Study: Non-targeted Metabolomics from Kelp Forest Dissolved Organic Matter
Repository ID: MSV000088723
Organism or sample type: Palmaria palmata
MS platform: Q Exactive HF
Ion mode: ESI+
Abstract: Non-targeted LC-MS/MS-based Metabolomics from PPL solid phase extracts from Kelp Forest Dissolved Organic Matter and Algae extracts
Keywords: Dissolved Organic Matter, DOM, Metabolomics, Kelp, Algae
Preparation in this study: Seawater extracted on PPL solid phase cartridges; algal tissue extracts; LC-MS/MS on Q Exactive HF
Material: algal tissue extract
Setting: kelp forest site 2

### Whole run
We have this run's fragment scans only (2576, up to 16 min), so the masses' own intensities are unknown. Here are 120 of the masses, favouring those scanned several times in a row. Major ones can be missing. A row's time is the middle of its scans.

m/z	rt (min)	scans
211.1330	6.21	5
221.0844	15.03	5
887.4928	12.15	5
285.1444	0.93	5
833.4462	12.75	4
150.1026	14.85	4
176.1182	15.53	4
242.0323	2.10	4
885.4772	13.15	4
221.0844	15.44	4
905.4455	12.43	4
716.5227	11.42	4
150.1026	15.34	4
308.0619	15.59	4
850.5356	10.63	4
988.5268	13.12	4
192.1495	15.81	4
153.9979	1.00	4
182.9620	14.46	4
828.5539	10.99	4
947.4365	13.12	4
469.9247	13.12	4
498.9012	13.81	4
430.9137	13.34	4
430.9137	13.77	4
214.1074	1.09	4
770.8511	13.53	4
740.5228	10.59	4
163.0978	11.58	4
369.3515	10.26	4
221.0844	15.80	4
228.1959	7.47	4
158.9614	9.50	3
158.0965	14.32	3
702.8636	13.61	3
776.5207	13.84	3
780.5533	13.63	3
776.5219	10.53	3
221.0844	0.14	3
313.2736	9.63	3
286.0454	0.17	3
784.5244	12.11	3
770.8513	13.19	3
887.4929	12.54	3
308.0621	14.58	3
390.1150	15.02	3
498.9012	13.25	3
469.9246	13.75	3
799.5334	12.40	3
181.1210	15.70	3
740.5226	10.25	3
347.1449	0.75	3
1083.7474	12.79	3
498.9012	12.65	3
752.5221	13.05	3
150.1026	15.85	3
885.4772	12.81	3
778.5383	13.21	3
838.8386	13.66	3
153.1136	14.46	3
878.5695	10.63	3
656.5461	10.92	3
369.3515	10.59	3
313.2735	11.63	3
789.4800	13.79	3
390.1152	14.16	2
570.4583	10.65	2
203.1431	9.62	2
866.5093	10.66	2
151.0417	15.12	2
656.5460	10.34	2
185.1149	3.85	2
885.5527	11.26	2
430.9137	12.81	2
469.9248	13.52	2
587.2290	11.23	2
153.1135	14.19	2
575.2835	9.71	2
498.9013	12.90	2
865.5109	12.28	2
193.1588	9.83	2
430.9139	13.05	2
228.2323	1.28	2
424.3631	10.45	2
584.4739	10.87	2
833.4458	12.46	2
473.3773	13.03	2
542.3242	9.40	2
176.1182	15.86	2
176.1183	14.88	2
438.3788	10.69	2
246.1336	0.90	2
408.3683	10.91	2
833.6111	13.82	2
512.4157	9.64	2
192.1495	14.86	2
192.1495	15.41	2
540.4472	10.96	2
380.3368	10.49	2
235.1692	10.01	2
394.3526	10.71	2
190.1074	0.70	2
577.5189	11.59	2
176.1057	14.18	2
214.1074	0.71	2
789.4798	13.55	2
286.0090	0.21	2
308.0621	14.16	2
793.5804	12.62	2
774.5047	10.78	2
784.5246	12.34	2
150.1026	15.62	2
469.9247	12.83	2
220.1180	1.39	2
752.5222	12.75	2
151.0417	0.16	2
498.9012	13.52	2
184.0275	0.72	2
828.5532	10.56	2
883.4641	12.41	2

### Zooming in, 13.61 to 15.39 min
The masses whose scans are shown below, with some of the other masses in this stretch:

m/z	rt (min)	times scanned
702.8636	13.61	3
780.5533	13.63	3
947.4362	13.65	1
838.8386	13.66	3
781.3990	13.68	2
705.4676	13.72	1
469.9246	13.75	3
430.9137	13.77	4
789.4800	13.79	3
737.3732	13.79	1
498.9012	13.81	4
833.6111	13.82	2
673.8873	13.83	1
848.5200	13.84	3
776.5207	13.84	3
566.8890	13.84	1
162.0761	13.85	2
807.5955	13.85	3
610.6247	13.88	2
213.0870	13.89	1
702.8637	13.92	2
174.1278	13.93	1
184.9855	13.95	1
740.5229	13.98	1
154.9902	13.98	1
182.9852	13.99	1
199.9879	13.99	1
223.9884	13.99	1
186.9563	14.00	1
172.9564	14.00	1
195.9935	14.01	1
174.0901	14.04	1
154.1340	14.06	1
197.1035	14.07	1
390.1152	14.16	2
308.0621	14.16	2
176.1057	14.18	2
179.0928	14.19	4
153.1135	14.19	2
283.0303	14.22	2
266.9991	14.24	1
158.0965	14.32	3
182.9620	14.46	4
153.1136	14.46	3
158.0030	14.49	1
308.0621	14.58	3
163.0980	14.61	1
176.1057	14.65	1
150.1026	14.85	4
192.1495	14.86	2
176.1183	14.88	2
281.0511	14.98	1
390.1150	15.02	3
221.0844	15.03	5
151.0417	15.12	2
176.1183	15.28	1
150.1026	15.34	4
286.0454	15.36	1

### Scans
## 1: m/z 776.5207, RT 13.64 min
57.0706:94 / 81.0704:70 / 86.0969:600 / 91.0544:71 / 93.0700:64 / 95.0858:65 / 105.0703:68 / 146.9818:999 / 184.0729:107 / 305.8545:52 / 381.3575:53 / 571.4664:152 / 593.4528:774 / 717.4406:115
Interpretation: Ion C42H76NNaO8P+, likely [M+Na]+ of C42H76NO8P; structure open. Confidence 0.98. Likely class: Glycerophospholipids.
Peaks:
  57.0706: C4H9+
  81.0704: C6H9+
  86.0969: C5H12N+
  91.0544: C7H7+
  93.0700: C7H9+
  95.0858: C7H11+
  105.0703: C8H9+
  146.9818: C2H5NaO4P+

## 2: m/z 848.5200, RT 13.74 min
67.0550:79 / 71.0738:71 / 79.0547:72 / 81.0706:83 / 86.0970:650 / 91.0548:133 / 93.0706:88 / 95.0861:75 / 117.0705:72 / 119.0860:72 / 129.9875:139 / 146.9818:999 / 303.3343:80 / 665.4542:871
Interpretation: Ion C48H76NNaO8P+, likely [M+Na]+ of C48H76NO8P; structure open. Confidence 0.93. Likely class: Glycerophospholipids.
Peaks:
  67.0550: C5H7+
  79.0547: C6H7+
  81.0706: C6H9+
  86.0970: C5H12N+
  91.0548: C7H7+
  93.0706: C7H9+
  95.0861: C7H11+
  117.0705: C9H9+
  119.0860: C9H11+
  146.9818: C2H5NaO4P+

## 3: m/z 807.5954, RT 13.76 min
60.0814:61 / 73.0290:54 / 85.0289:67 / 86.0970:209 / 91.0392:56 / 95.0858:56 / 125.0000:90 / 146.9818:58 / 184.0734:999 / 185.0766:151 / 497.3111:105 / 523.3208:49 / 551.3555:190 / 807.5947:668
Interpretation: Ion formula probably C43H85NO10P+. The selected precursor is its M+1 isotope peak. Confidence 0.62.

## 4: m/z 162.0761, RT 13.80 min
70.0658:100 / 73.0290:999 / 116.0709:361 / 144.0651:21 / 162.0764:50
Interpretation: Ion formula C6H12NO4+; adduct and structure open. Confidence 0.99.
Peaks:
  70.0658: C4H8N+ (loss of C2H4O4)
  73.0290: C3H5O2+ (loss of C3H7NO2)
  116.0709: C5H10NO2+ (loss of CH2O2)
  162.0764: C6H12NO4+ precursor

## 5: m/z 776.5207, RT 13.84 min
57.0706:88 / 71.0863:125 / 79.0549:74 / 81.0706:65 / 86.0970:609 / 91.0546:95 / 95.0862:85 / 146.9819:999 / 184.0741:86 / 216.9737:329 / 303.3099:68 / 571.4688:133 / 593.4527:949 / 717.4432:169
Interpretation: Ion C42H76NNaO8P+, likely [M+Na]+ of C42H76NO8P; structure open. Confidence 0.96. Likely class: Glycerophospholipids.
Peaks:
  57.0706: C4H9+
  71.0863: C5H11+
  79.0549: C6H7+
  81.0706: C6H9+
  86.0970: C5H12N+
  91.0546: C7H7+
  95.0862: C7H11+
  146.9819: C2H5NaO4P+

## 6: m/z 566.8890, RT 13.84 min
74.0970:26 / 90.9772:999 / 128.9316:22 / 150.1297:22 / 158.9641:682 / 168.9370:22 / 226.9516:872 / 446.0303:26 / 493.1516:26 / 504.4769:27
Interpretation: Likely salt cluster ion. Confidence 0.80.

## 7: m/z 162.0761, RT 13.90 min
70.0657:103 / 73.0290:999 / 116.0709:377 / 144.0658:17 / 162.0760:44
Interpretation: Ion formula C6H12NO4+; adduct and structure open. Confidence 0.99.
Peaks:
  70.0657: C4H8N+ (loss of C2H4O4)
  73.0290: C3H5O2+ (loss of C3H7NO2)
  116.0709: C5H10NO2+ (loss of CH2O2)
  162.0760: C6H12NO4+ precursor

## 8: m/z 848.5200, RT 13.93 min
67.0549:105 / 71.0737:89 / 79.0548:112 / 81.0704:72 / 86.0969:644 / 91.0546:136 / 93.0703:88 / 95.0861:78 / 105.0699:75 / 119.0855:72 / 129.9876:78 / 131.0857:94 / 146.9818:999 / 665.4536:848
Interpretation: Ion C48H76NNaO8P+, likely [M+Na]+ of C48H76NO8P; structure open. Confidence 0.95. Likely class: Glycerophospholipids.
Peaks:
  67.0549: C5H7+
  79.0548: C6H7+
  81.0704: C6H9+
  86.0969: C5H12N+
  91.0546: C7H7+
  93.0703: C7H9+
  95.0861: C7H11+
  105.0699: C8H9+
  119.0855: C9H11+
  131.0857: C10H11+
  146.9818: C2H5NaO4P+
  665.4536: C36H67NaO7P+

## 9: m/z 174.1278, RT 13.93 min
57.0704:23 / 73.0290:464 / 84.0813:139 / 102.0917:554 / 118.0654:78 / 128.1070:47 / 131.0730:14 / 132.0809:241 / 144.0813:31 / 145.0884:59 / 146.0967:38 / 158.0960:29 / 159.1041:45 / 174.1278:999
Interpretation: Ion formula C12H16N+; adduct and structure open.

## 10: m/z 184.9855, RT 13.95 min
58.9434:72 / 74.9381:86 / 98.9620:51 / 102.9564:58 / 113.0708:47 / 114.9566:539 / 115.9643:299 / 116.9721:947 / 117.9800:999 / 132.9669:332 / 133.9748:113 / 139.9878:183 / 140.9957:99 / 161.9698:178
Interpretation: Likely inorganic or metal-containing ion. Confidence 0.80.

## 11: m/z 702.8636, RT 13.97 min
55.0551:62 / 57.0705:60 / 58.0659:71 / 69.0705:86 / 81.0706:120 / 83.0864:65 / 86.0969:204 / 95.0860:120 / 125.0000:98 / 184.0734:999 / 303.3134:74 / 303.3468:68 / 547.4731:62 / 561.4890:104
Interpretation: Fragments with one fitting formula: 95.0860 C7H11+, 86.0969 C5H12N+, 69.0705 C5H9+, 57.0705 C4H9+. No confident formula. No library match.

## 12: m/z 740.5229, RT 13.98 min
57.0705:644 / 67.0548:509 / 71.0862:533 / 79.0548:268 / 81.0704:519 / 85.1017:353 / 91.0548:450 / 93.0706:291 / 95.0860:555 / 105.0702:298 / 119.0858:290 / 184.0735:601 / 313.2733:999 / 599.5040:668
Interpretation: Ion formula C41H75NO8P+; adduct and structure open. Confidence 1.00. Likely class: Glycerophospholipids.
Peaks:
  57.0705: C4H9+
  67.0548: C5H7+
  71.0862: C5H11+
  79.0548: C6H7+
  81.0704: C6H9+
  85.1017: C6H13+
  91.0548: C7H7+
  93.0706: C7H9+
  95.0860: C7H11+
  105.0702: C8H9+
  119.0858: C9H11+
  184.0735: C5H15NO4P+
  599.5040: C39H67O4+

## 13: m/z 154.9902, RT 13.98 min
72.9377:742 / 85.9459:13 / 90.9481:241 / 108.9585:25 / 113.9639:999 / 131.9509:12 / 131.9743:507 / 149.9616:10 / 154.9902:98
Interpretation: Likely inorganic or metal-containing ion. Confidence 0.80.

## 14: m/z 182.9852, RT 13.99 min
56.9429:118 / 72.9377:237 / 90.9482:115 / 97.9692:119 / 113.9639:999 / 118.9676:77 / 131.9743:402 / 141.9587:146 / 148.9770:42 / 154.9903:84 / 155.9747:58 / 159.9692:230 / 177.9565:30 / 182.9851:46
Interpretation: Likely inorganic or metal-containing ion. Confidence 0.80.

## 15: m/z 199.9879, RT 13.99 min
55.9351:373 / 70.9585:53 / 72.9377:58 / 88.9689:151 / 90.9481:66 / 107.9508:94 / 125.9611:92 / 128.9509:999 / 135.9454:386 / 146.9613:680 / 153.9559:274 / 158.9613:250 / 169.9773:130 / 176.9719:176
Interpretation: Likely inorganic or metal-containing ion. Confidence 0.80.

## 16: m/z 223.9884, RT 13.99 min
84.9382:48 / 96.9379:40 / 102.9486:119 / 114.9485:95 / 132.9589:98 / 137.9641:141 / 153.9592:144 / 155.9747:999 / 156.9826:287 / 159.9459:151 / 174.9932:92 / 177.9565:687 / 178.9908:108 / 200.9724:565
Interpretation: Likely inorganic or metal-containing ion. Confidence 0.80.

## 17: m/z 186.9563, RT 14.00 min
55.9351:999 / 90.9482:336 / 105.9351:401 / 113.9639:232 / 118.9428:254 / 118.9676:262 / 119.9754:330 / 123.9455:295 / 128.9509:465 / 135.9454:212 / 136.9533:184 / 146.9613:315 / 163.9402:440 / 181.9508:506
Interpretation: Likely inorganic or metal-containing ion. Confidence 0.80.

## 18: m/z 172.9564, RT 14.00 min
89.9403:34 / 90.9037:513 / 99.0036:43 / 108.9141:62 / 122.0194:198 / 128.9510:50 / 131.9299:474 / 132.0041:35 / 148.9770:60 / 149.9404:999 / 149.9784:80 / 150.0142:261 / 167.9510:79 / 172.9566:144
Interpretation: Likely inorganic or metal-containing ion. Confidence 0.80.

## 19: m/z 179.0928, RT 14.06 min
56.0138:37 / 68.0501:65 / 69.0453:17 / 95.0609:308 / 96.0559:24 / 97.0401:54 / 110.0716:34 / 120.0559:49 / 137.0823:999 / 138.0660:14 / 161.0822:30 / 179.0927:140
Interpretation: Ion formula C8H11N4O+; adduct and structure open. Confidence 1.00.
Peaks:
  68.0501: C4H6N+
  95.0609: C5H7N2+ (loss of C3H4N2O)
  97.0401: C4H5N2O+ (loss of C4H6N2)
  120.0559: C6H6N3+ (loss of C2H5NO)
  137.0823: C6H9N4+ (loss of C2H2O)
  179.0927: C8H11N4O+ precursor

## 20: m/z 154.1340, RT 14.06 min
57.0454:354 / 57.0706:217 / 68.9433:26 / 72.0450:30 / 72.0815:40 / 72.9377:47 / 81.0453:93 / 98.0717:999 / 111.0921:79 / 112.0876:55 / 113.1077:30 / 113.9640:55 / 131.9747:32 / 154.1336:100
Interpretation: Ion C8H16N3+, likely [M+H]+ of C8H15N3; structure open. Confidence 0.93.
Peaks:
  57.0454: C2H5N2+ (loss of C6H11N)
  57.0706: C4H9+ (loss of C4H7N3)
  72.0815: C4H10N+ (loss of C4H6N2)
  81.0453: C4H5N2+ (loss of C4H11N)
  98.0717: C4H8N3+ (loss of C4H8)
  111.0921: C6H11N2+ (loss of C2H5N)
  112.0876: C5H10N3+ (loss of C3H6)
  154.1336: C8H16N3+ precursor

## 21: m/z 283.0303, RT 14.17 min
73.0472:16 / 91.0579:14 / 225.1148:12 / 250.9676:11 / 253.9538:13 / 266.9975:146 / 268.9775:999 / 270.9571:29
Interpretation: Likely inorganic or metal-containing ion. Confidence 0.80.

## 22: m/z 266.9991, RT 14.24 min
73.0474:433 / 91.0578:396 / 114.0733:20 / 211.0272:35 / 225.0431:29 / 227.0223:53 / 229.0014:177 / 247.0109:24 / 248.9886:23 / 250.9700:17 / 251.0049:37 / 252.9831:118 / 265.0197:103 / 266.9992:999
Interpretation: Likely metal adduct ion. Confidence 0.59.

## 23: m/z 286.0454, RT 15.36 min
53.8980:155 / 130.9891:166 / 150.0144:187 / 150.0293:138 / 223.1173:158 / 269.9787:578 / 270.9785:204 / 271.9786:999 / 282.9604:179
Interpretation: Likely inorganic or metal-containing ion. This scan alone may not settle the call. Confidence 0.78.

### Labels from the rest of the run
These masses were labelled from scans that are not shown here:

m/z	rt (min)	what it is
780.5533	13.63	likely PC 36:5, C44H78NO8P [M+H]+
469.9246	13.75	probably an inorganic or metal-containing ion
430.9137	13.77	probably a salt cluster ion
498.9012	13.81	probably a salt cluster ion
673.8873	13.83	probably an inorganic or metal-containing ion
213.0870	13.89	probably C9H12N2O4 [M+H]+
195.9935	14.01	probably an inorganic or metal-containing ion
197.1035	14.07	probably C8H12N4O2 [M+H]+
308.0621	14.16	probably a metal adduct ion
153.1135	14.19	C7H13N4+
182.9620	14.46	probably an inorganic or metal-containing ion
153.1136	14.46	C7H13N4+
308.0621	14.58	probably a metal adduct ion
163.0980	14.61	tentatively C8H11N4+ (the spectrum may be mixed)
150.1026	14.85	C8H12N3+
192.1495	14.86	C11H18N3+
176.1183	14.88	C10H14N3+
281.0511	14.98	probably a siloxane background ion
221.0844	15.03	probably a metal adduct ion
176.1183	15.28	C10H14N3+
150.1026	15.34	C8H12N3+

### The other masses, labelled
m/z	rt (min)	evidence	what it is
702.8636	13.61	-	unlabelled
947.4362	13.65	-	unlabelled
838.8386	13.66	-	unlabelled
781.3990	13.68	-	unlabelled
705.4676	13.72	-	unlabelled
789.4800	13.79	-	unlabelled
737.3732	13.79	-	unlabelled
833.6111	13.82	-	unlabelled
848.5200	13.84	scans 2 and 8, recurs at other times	probably C48H76NO8P [M+Na]+ (perhaps background, or a peak's tail)
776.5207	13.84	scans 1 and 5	probably C42H76NO8P [M+Na]+
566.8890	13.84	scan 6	probably a salt cluster ion
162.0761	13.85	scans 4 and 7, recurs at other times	C6H12NO4+ (perhaps background, or a peak's tail)
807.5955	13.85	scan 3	perhaps an isotope peak of C43H85NO10P+
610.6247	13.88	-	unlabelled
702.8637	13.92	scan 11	unlabelled
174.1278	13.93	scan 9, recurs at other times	probably C12H16N+ (perhaps background, or a peak's tail)
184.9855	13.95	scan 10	probably an inorganic or metal-containing ion
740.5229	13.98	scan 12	C41H75NO8P+
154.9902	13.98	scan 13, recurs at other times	probably an inorganic or metal-containing ion (perhaps background, or a peak's tail)
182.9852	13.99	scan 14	probably an inorganic or metal-containing ion
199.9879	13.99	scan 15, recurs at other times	probably an inorganic or metal-containing ion (perhaps background, or a peak's tail)
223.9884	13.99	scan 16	probably an inorganic or metal-containing ion
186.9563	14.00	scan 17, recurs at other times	probably an inorganic or metal-containing ion (perhaps background, or a peak's tail)
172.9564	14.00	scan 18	probably an inorganic or metal-containing ion
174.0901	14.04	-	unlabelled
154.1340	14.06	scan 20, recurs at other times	probably C8H15N3 [M+H]+ (perhaps background, or a peak's tail)
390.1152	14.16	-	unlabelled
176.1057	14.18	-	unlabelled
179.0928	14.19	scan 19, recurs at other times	C8H11N4O+ (perhaps background, or a peak's tail)
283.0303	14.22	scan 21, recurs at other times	probably an inorganic or metal-containing ion (perhaps background, or a peak's tail)
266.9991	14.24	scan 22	probably a metal adduct ion
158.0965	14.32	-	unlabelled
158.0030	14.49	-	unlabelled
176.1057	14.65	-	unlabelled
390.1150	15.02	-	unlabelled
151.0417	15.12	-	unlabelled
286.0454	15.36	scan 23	probably an inorganic or metal-containing ion